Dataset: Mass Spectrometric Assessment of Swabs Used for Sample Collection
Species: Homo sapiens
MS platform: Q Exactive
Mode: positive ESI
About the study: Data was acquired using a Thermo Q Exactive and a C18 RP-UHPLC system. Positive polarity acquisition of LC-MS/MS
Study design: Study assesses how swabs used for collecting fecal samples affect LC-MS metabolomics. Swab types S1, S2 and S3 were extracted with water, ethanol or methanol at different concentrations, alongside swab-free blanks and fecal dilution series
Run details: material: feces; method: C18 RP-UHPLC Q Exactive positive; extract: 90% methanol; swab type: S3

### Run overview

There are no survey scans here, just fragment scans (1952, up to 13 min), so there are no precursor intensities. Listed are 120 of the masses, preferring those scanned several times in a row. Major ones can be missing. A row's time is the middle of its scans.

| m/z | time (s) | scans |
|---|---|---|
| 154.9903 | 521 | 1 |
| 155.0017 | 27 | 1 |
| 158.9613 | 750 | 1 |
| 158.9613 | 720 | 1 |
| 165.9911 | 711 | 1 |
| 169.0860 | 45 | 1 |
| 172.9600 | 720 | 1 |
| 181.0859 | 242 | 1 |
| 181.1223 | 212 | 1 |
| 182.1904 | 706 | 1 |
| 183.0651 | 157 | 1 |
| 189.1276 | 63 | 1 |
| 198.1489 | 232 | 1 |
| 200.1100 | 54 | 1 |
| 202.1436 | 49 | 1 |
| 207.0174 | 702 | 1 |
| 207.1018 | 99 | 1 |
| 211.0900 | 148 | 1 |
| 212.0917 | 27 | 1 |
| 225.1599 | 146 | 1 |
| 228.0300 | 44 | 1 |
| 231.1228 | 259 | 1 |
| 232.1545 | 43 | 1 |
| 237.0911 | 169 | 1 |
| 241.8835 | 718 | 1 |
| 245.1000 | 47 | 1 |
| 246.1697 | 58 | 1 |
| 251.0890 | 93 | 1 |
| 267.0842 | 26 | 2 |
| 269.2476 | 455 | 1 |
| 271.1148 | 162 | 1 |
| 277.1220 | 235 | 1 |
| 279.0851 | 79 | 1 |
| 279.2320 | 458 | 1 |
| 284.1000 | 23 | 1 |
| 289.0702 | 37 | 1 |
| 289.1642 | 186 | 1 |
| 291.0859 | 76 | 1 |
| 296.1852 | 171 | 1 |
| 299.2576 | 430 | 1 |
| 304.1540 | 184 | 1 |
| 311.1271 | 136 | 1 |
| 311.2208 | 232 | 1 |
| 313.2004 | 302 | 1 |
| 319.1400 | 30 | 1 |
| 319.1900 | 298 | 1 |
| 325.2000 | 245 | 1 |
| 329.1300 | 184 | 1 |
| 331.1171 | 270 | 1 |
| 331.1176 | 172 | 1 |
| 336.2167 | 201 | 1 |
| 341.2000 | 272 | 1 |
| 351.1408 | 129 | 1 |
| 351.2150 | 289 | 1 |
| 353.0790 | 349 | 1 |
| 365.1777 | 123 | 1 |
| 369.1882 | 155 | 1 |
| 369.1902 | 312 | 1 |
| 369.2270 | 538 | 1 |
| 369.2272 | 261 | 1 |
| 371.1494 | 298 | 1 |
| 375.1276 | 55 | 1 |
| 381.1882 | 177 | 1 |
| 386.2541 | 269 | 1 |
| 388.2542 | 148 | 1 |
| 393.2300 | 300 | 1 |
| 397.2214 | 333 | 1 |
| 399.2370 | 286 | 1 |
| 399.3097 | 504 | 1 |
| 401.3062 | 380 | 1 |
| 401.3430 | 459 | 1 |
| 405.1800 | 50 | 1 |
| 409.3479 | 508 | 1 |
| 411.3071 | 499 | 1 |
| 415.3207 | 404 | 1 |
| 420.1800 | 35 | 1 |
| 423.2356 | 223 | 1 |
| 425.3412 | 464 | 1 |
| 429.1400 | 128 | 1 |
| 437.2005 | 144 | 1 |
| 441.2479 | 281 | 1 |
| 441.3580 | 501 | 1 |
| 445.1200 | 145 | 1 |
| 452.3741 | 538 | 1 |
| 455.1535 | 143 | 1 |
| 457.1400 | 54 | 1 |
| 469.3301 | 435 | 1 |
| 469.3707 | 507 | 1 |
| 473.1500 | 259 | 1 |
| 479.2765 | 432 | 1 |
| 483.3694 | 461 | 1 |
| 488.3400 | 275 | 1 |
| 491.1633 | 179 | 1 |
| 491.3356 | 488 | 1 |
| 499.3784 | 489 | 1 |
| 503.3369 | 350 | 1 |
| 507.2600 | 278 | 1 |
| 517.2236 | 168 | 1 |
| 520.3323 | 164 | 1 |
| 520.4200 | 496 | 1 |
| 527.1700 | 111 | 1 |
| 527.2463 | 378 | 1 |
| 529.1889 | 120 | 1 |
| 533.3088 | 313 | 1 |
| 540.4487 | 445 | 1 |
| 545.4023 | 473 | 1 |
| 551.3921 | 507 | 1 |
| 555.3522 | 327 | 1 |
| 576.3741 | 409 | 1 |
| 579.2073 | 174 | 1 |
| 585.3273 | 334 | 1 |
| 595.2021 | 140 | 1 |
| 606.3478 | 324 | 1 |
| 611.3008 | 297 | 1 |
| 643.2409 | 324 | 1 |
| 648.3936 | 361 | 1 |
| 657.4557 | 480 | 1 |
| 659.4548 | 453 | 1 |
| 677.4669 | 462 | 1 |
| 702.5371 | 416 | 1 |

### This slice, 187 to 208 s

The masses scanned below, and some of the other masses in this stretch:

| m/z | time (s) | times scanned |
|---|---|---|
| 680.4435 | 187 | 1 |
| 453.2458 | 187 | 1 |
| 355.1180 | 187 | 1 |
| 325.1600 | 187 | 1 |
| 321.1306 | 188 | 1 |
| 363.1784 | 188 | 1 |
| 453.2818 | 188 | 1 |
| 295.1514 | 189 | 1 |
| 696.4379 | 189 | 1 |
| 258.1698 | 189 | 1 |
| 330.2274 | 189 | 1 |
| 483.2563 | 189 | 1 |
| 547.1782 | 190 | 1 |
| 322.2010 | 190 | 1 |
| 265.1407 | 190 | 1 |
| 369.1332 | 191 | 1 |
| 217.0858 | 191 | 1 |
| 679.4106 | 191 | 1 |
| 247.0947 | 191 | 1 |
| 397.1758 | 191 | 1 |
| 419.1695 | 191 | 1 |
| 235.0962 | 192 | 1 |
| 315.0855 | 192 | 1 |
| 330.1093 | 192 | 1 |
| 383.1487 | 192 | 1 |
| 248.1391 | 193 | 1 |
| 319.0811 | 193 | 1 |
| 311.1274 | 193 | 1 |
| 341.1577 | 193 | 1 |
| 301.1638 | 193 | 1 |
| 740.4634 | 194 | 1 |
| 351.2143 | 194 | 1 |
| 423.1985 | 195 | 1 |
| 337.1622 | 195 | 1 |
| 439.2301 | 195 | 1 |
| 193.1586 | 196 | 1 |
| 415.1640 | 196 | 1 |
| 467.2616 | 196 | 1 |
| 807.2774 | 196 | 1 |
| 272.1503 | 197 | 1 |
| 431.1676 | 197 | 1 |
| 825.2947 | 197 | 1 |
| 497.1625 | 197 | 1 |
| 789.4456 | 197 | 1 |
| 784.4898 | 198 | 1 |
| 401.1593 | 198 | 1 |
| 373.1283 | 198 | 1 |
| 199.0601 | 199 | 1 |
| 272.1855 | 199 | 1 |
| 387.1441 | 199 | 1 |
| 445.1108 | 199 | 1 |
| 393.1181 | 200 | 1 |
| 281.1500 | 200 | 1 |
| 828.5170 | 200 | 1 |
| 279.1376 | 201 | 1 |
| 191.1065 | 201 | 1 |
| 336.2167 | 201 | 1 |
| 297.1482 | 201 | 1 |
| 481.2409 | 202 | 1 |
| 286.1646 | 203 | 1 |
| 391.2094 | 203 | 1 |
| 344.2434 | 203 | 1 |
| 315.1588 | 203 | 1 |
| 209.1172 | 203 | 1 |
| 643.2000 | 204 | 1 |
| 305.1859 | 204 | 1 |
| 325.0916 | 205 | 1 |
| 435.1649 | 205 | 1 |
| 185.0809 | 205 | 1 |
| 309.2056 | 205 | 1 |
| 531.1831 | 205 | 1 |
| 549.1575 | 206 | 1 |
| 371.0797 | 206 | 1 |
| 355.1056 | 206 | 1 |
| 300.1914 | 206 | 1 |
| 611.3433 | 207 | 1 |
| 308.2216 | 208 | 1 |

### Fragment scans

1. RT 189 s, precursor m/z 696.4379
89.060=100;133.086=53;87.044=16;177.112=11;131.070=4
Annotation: Likely HO-PEG15-OH, OCCOCCOCCOCCOCCOCCOCCOCCOCCOCCOCCOCCOCCOCCOCCO (C30H62O16, [M+NH4]+). Confidence 0.89. Class: Organooxygen compounds.
Ranked candidates for C30H62O16 [M+NH4]+: HO-PEG15-OH, OCCOCCOCCOCCOCCOCCOCCOCCOCCOCCOCCOCCOCCOCCOCCO 0.89; not listed 0.11
Assigned peaks: m/z 177.112 C8H17O4+; m/z 131.070 C6H11O3+; m/z 89.060 C4H9O2+; m/z 87.044 C4H7O2+

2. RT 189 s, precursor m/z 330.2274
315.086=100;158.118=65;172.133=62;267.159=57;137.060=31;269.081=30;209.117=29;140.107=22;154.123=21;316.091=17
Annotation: Best ion formula, uncertain: C17H32NO5+. This spectrum alone may not be enough to confirm it. Confidence 0.60.
Assigned peaks: m/z 267.159 C15H23O4+; m/z 172.133 C9H18NO2+; m/z 158.118 C8H16NO2+; m/z 154.123 C9H16NO+; m/z 137.060 C8H9O2+

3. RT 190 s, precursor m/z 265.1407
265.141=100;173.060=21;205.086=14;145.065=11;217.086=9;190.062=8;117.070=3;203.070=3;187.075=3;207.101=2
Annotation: Not annotated.

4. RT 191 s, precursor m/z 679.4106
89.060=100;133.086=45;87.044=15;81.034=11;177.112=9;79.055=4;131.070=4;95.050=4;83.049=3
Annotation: Comes out with scan 1, and the two masses fit one molecule, C30H62O16, as [M+NH4]+ there and [M+H]+ here. Tentatively HO-PEG15-OH, OCCOCCOCCOCCOCCOCCOCCOCCOCCOCCOCCOCCOCCOCCOCCO (C30H62O16, [M+H]+). Confidence 0.56.
Ranked candidates for C30H62O16 [M+H]+: HO-PEG15-OH, OCCOCCOCCOCCOCCOCCOCCOCCOCCOCCOCCOCCOCCOCCOCCO 0.56; not listed 0.44
Assigned peaks: m/z 177.112 C8H17O4+; m/z 89.060 C4H9O2+; m/z 87.044 C4H7O2+; m/z 81.034 C5H5O+

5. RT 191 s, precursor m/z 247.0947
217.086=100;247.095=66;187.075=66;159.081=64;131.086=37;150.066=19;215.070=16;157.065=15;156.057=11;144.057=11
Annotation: By mass alone: 131.086 C10H11+.

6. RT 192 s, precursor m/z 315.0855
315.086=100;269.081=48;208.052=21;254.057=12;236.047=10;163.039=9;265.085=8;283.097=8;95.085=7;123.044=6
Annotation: Likely Pisatin, COc1ccc2c(c1)OCC1(O)c3cc4c(cc3OC21)OCO4 or a close isomer (C17H14O6, [M+H]+). Confidence 0.81.
Ranked candidates for C17H14O6 [M+H]+: Pisatin, COc1ccc2c(c1)OCC1(O)c3cc4c(cc3OC21)OCO4 0.39; Gliricidol, COc1ccc2c(c1)OCC1Oc3cc(O)ccc3C(=O)C21O 0.05; not listed 0.56
Assigned peaks: m/z 315.086 C17H15O6+ precursor; m/z 269.081 C16H13O4+ loss of CH2O2; m/z 254.057 C15H10O4+•; m/z 236.047 C15H8O3+•; m/z 208.052 C14H8O2+•; m/z 163.039 C9H7O3+; m/z 123.044 C7H7O2+

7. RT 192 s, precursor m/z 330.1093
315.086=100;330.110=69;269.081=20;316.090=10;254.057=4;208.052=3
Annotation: Likely metal adduct ion. Confidence 0.59.

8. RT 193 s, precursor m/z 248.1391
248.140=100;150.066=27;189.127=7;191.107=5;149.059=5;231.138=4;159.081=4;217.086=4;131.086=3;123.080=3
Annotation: Tentatively 3,N4-4-Oxo-(2E)-nonenal-cytosine, CCCCCC(=O)Cc1cnc2cc[nH]c(=O)n12 (C13H17N3O2, [M+H]+). Confidence 0.52.
Ranked candidates for C13H17N3O2 [M+H]+: 3,N4-4-Oxo-(2E)-nonenal-cytosine, CCCCCC(=O)Cc1cnc2cc[nH]c(=O)n12 0.52; 2-ethyl-N-(2-oxo-1,3-dihydrobenzimidazol-5-yl)butanamide, CCC(CC)C(=O)Nc1ccc2[nH]c(=O)[nH]c2c1 0.04; not listed 0.44
Assigned peaks: m/z 248.140 C13H18N3O2+ precursor; m/z 231.138 C13H17N3O+•; m/z 191.107 C12H15O2+ loss of CH3N3; m/z 159.081 C11H11O+ loss of C2H7N3O; m/z 150.066 C7H8N3O+ loss of C6H10O; m/z 149.059 C7H7N3O+•; m/z 131.086 C10H11+; m/z 123.080 C8H11O+

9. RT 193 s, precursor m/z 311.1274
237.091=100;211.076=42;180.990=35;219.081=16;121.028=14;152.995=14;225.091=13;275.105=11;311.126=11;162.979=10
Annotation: C19H19O4+; most likely C19H18O4 as [M+H]+. No structure assigned. Confidence 0.83.
Ranked candidates for C19H18O4 [M+H]+: O=C1CCc2ccc(O)c(c2)-c2cc(ccc2O)CCC2OC12 0.09; O=C1C=CC(O)Cc2ccc(O)c(c2)-c2cc(ccc2O)CC1 0.07; O=C1C=CCCc2ccc(O)c(c2)-c2cc(ccc2O)CC1O 0.05; O=C1Cc2ccc(O)c(c2)-c2cc(ccc2O)CCCC2OC12 0.05; not listed 0.74
Assigned peaks: m/z 311.126 C19H19O4+ precursor; m/z 237.091 C16H13O2+ loss of C3H6O2; m/z 225.091 C15H13O2+ loss of C4H6O2; m/z 219.081 C16H11O+ loss of C3H8O3; m/z 211.076 C14H11O2+; m/z 121.028 C7H5O2+

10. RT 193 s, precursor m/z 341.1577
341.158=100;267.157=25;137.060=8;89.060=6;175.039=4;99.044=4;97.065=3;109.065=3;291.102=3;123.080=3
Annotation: Best ion formula, uncertain: C15H26NaO7+. This spectrum alone may not be enough to confirm it. Confidence 0.53.
Assigned peaks: m/z 341.158 C15H26NaO7+ precursor; m/z 267.157 C13H24NaO4+ loss of C2H2O3; m/z 175.039 C10H7O3+; m/z 137.060 C8H9O2+; m/z 123.080 C8H11O+; m/z 109.065 C7H9O+; m/z 99.044 C5H7O2+; m/z 97.065 C6H9O+; m/z 89.060 C4H9O2+

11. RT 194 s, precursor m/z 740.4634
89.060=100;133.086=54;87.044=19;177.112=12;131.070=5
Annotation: Likely HO-PEG16-OH, OCCOCCOCCOCCOCCOCCOCCOCCOCCOCCOCCOCCOCCOCCOCCOCCO (C32H66O17, [M+NH4]+). Confidence 0.84. Class: Organooxygen compounds.
Ranked candidates for C32H66O17 [M+NH4]+: HO-PEG16-OH, OCCOCCOCCOCCOCCOCCOCCOCCOCCOCCOCCOCCOCCOCCOCCOCCO 0.84; not listed 0.16
Assigned peaks: m/z 177.112 C8H17O4+; m/z 131.070 C6H11O3+; m/z 89.060 C4H9O2+; m/z 87.044 C4H7O2+

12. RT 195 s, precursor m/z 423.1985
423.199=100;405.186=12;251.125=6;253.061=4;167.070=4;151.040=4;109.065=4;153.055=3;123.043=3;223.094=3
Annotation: By mass alone: 153.055 C8H9O3+, 109.065 C7H9O+.

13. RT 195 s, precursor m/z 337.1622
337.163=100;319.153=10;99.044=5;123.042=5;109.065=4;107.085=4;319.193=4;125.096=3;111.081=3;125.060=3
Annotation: Best ion formula, uncertain: C16H26NaO6+. Confidence 0.83.
Assigned peaks: m/z 337.163 C16H26NaO6+ precursor; m/z 319.153 C16H24NaO5+ loss of H2O; m/z 125.060 C7H9O2+; m/z 123.042 C5H8NaO2+; m/z 111.081 C7H11O+; m/z 109.065 C7H9O+; m/z 107.085 C8H11+; m/z 99.044 C5H7O2+

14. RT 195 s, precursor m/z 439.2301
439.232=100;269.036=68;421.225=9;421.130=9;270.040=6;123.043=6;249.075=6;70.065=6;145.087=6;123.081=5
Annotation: By mass alone: 145.087 C7H13O3+, 123.081 C8H11O+, 70.065 C4H8N+.

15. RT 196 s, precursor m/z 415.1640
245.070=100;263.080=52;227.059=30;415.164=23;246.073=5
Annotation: Candidate ion formulas, none certain: C17H27N4O6S+, score 0.18.

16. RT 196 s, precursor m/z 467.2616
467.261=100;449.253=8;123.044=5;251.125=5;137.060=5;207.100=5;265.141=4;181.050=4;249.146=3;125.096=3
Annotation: Mass differences fit H2O to 449.253.

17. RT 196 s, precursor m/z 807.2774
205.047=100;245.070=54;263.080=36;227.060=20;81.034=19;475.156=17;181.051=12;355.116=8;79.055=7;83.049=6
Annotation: By mass alone: 83.049 C5H7O+, 81.034 C5H5O+, 79.055 C6H7+.

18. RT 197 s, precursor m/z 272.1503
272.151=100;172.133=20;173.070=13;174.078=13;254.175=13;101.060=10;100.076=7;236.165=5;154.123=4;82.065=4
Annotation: By mass alone: 174.078 C8H8N5+, 172.133 C9H18NO2+, 154.123 C9H16NO+, 101.060 C5H9O2+, 100.076 C5H10NO+, 82.065 C5H8N+.

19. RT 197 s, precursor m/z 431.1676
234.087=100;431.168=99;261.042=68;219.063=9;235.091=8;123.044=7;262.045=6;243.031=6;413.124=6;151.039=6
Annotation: Tentatively COc1cc(C(O)C(CO)Oc2c(OC)cc(CCCO)cc2OC)ccc1O (C21H28O8, [M+Na]+). Confidence 0.60.
Ranked candidates for C21H28O8 [M+Na]+: COc1cc(C(O)C(CO)Oc2c(OC)cc(CCCO)cc2OC)ccc1O 0.60; COc1cc(C(O)CCO)cc(Oc2c(OC)cc(CCCO)cc2OC)c1O 0.03; not listed 0.37
Assigned peaks: m/z 431.168 C21H28NaO8+ precursor; m/z 234.087 C11H15NaO4+•; m/z 219.063 C10H12NaO4+; m/z 151.039 C8H7O3+; m/z 123.044 C7H7O2+

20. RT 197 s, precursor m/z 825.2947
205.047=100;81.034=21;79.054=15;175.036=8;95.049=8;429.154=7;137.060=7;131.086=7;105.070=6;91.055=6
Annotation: By mass alone: 131.086 C10H11+, 105.070 C8H9+, 95.049 C6H7O+, 91.055 C7H7+, 81.034 C5H5O+, 79.054 C6H7+.

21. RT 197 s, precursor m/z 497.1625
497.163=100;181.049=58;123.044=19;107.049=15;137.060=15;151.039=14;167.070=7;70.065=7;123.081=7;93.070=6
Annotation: Candidate ion formulas, none certain: C18H29N2O14+, score 0.16. By mass alone: 123.081 C8H11O+, 123.044 C7H7O2+, 107.049 C7H7O+, 93.070 C7H9+, 70.065 C4H8N+.

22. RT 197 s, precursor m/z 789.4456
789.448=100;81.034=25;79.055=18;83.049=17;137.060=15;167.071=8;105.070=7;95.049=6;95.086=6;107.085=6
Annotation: Likely HO-PEG17-OH, OCCOCCOCCOCCOCCOCCOCCOCCOCCOCCOCCOCCOCCOCCOCCOCCOCCO (C34H70O18, [M+Na]+). Confidence 0.81. Class: Organooxygen compounds. This ion alone may not settle the call.
Assigned peaks: m/z 789.448 C34H70NaO18+ precursor; m/z 167.071 C9H11O3+; m/z 137.060 C8H9O2+; m/z 107.085 C8H11+; m/z 105.070 C8H9+; m/z 95.086 C7H11+; m/z 95.049 C6H7O+; m/z 83.049 C5H7O+; m/z 81.034 C5H5O+; m/z 79.055 C6H7+

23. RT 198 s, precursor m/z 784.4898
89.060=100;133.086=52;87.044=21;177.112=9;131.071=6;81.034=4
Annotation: Elutes with scan 22, and the two masses fit one molecule, C34H70O18, as [M+Na]+ there and [M+NH4]+ here. Likely HO-PEG17-OH, OCCOCCOCCOCCOCCOCCOCCOCCOCCOCCOCCOCCOCCOCCOCCOCCOCCO (C34H70O18, [M+NH4]+). Confidence 0.87. Class: Organooxygen compounds.
Ranked candidates for C34H70O18 [M+NH4]+: HO-PEG17-OH, OCCOCCOCCOCCOCCOCCOCCOCCOCCOCCOCCOCCOCCOCCOCCOCCOCCO 0.87; not listed 0.13
Assigned peaks: m/z 177.112 C8H17O4+; m/z 131.071 C6H11O3+; m/z 89.060 C4H9O2+; m/z 87.044 C4H7O2+

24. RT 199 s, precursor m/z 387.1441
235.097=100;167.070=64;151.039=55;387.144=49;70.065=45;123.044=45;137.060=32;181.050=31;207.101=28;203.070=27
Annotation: By mass alone: 123.044 C7H7O2+, 70.065 C4H8N+.

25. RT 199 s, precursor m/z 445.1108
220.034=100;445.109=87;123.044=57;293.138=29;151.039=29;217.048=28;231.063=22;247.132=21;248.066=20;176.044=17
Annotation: C20H22NaO10+; most likely C20H22O10 as [M+Na]+. No structure assigned. Confidence 0.80.
Assigned peaks: m/z 445.109 C20H22NaO10+ precursor; m/z 293.138 C16H21O5+; m/z 248.066 C11H13NaO5+•; m/z 247.132 C15H19O3+; m/z 231.063 C11H12NaO4+; m/z 220.034 C9H9NaO5+•; m/z 217.048 C10H10NaO4+; m/z 176.044 C8H9NaO3+•; m/z 151.039 C8H7O3+; m/z 123.044 C7H7O2+

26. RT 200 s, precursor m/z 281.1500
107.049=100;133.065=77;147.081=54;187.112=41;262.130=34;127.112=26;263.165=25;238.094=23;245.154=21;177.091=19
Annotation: Candidate ion formulas, none certain: C14H21N2O4+, score 0.16. By mass alone: 127.112 C8H15O+, 107.049 C7H7O+.

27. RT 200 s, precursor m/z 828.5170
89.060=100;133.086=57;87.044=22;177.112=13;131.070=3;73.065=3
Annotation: Likely OCCOCCOCCOCCOCCOCCOCCOCCOCCOCCOCCOCCOCCOCCOCCOCCOCCOCCO (C36H74O19, [M+NH4]+). Confidence 0.70. Class: Organooxygen compounds.
Ranked candidates for C36H74O19 [M+NH4]+: OCCOCCOCCOCCOCCOCCOCCOCCOCCOCCOCCOCCOCCOCCOCCOCCOCCOCCO 0.70; not listed 0.30
Assigned peaks: m/z 177.112 C8H17O4+; m/z 89.060 C4H9O2+; m/z 87.044 C4H7O2+

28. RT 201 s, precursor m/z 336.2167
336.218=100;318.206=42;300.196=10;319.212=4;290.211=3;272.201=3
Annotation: C19H30NO4+; most likely C19H29NO4 as [M+H]+. No structure assigned. Confidence 0.87.
Ranked candidates for C19H29NO4 [M+H]+: Cinnabaramide A, CCCCCCC1C(=O)NC2(C(O)C3C=CCCC3)C(=O)OC12C 0.28; not listed 0.72
Assigned peaks: m/z 336.218 C19H30NO4+ precursor; m/z 318.206 C19H28NO3+ loss of H2O; m/z 300.196 C19H26NO2+ loss of 2 H2O; m/z 290.211 C18H28NO2+ loss of CH2O2; m/z 272.201 C18H26NO+ loss of CH2O2 + H2O

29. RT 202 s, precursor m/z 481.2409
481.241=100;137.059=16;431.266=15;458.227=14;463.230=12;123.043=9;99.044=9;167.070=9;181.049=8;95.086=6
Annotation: Mass differences fit H2O to 463.230. By mass alone: 99.044 C5H7O2+, 95.086 C7H11+.

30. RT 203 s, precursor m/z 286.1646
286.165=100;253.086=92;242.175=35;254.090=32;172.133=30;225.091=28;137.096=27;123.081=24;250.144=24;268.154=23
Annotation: Best ion formula, uncertain: C14H24NO5+. Confidence 0.63.
Assigned peaks: m/z 286.165 C14H24NO5+ precursor; m/z 268.154 C14H22NO4+ loss of H2O; m/z 250.144 C14H20NO3+ loss of 2 H2O; m/z 242.175 C13H24NO3+ loss of CO2; m/z 172.133 C9H18NO2+; m/z 137.096 C9H13O+; m/z 123.081 C8H11O+

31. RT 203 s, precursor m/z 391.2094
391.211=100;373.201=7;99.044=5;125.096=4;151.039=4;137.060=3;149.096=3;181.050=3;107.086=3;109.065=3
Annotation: Best ion formula, uncertain: C20H32NaO6+. Confidence 0.86.
Assigned peaks: m/z 391.211 C20H32NaO6+ precursor; m/z 181.050 C9H9O4+; m/z 151.039 C8H7O3+; m/z 149.096 C10H13O+; m/z 137.060 C8H9O2+; m/z 109.065 C7H9O+; m/z 107.086 C8H11+; m/z 99.044 C5H7O2+

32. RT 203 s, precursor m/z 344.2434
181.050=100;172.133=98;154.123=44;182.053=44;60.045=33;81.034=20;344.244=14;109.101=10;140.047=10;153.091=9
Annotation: By mass alone: 172.133 C9H18NO2+, 154.123 C9H16NO+, 109.101 C8H13+, 81.034 C5H5O+, 60.045 C2H6NO+.

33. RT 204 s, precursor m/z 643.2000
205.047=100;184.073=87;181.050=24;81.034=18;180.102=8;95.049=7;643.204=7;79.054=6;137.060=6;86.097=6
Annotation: By mass alone: 95.049 C6H7O+, 86.097 C5H12N+, 81.034 C5H5O+, 79.054 C6H7+.

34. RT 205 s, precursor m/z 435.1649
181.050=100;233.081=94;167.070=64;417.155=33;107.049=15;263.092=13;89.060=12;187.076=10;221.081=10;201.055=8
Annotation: [M+H]+ of C22H26O9; a weak lead is Ciwujiatone, COc1cc(C(=O)C2COC(c3cc(OC)c(O)c(OC)c3)C2CO)cc(OC)c1O or something close to it. Confidence 0.52.
Ranked candidates for C22H26O9 [M+H]+: Ciwujiatone, COc1cc(C(=O)C2COC(c3cc(OC)c(O)c(OC)c3)C2CO)cc(OC)c1O 0.27; COc1cc(C2OCC3C2COC3(O)c2cc(OC)c(O)c(OC)c2)cc(OC)c1O (in silico) 0.03; not listed 0.70
Assigned peaks: m/z 417.155 C22H25O8+ loss of H2O; m/z 263.092 C14H15O5+; m/z 233.081 C13H13O4+; m/z 221.081 C12H13O4+; m/z 201.055 C12H9O3+; m/z 187.076 C12H11O2+; m/z 181.050 C9H9O4+; m/z 167.070 C9H11O3+; m/z 107.049 C7H7O+; m/z 89.060 C4H9O2+

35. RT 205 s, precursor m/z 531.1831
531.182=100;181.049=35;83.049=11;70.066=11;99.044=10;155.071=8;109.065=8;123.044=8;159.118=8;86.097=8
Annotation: By mass alone: 155.071 C8H11O3+, 123.044 C7H7O2+, 109.065 C7H9O+, 99.044 C5H7O2+, 86.097 C5H12N+, 83.049 C5H7O+, 70.066 C4H8N+.

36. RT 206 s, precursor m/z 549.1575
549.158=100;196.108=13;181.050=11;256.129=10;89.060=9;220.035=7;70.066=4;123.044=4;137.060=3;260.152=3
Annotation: By mass alone: 137.060 C8H9O2+, 123.044 C7H7O2+, 89.060 C4H9O2+, 70.066 C4H8N+.

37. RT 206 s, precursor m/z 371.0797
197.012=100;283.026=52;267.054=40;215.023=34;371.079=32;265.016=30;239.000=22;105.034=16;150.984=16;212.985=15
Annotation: Unknown.

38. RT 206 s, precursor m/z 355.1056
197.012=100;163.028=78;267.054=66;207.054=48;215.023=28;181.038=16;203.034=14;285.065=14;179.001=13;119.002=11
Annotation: Likely metal adduct ion. Confidence 0.88.

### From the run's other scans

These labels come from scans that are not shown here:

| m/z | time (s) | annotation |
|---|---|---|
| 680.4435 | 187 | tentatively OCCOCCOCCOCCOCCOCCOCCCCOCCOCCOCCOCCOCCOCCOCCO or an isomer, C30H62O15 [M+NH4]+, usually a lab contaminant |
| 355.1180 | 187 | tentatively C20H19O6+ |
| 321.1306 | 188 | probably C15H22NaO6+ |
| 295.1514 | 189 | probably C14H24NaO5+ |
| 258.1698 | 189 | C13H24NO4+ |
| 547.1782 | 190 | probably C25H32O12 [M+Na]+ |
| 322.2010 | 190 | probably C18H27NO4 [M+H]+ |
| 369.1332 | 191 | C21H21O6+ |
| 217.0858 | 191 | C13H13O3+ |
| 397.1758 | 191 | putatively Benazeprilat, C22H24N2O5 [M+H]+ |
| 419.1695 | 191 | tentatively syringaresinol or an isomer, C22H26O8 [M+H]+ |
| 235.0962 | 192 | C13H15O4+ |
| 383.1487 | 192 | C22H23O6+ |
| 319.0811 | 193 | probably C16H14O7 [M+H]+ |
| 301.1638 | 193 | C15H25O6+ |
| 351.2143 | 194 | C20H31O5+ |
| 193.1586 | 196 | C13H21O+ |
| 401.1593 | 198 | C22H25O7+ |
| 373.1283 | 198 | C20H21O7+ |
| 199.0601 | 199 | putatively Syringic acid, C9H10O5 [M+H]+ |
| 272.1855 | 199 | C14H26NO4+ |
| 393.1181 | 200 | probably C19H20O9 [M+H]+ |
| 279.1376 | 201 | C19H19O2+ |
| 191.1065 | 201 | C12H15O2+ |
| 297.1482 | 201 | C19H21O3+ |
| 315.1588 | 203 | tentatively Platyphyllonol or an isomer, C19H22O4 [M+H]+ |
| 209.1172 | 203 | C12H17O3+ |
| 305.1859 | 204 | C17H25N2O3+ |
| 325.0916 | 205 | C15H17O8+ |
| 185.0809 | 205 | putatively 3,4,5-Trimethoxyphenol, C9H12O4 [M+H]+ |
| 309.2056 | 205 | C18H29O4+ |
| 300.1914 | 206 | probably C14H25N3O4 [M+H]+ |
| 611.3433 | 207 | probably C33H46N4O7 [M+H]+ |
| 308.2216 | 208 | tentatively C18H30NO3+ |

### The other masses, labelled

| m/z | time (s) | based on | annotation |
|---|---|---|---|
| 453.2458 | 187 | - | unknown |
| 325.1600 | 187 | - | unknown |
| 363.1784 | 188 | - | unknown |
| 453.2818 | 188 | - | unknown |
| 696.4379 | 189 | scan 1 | likely HO-PEG15-OH, C30H62O16 [M+NH4]+, usually a lab contaminant |
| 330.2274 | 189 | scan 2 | tentatively C17H32NO5+ |
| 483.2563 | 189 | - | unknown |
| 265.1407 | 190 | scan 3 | unknown |
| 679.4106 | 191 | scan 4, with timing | probably [M+H]+ of the molecule that gives 696.4379 (likely HO-PEG15-OH), usually a lab contaminant |
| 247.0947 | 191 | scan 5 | unknown |
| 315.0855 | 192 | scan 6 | likely Pisatin or an isomer, C17H14O6 [M+H]+ |
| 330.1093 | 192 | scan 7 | probably a metal adduct ion |
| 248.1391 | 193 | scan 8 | tentatively 3,N4-4-Oxo-(2E)-nonenal-cytosine, C13H17N3O2 [M+H]+ |
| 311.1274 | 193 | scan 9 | probably C19H18O4 [M+H]+ |
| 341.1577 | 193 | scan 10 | tentatively C15H26NaO7+ |
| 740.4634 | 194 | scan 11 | likely HO-PEG16-OH, C32H66O17 [M+NH4]+, usually a lab contaminant |
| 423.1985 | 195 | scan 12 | unknown |
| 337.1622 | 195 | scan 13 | tentatively C16H26NaO6+ |
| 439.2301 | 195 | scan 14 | unknown |
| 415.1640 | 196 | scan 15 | unknown |
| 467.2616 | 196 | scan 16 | unknown |
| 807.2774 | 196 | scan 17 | unknown |
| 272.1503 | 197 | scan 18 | unknown |
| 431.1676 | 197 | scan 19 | tentatively COc1cc(C(O)C(CO)Oc2c(OC)cc(CCCO)cc2OC)ccc1O, C21H28O8 [M+Na]+ |
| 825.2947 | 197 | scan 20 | unknown |
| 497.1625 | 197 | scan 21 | unknown |
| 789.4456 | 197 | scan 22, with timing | probably [M+Na]+ of the molecule that gives 784.4898 (likely HO-PEG17-OH), usually a lab contaminant |
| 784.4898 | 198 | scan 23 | likely HO-PEG17-OH, C34H70O18 [M+NH4]+, usually a lab contaminant |
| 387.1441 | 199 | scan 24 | unknown |
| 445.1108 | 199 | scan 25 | probably C20H22O10 [M+Na]+ |
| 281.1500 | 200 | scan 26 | unknown |
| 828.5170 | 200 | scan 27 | likely OCCOCCOCCOCCOCCOCCOCCOCCOCCOCCOCCOCCOCCOCCOCCOCCOCCOCCO, C36H74O19 [M+NH4]+, usually a lab contaminant |
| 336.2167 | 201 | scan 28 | probably C19H29NO4 [M+H]+ |
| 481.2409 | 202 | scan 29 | unknown |
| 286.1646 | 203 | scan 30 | tentatively C14H24NO5+ |
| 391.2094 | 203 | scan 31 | tentatively C20H32NaO6+ |
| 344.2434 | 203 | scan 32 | unknown |
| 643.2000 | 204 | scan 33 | unknown |
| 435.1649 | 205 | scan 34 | tentatively Ciwujiatone or an isomer, C22H26O9 [M+H]+ |
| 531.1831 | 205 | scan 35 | unknown |
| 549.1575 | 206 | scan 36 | unknown |
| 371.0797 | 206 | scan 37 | unknown |
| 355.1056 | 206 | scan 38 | probably a metal adduct ion |

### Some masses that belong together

- At 189 s, 2 masses probably come from one molecule, likely HO-PEG15-OH (C30H62O16), usually a lab contaminant: 696.4379 [M+NH4]+ and 679.4106 [M+H]+.
- At 198 s, 2 masses probably come from one molecule, likely HO-PEG17-OH (C34H70O18), usually a lab contaminant: 784.4898 [M+NH4]+ and 789.4456 [M+Na]+.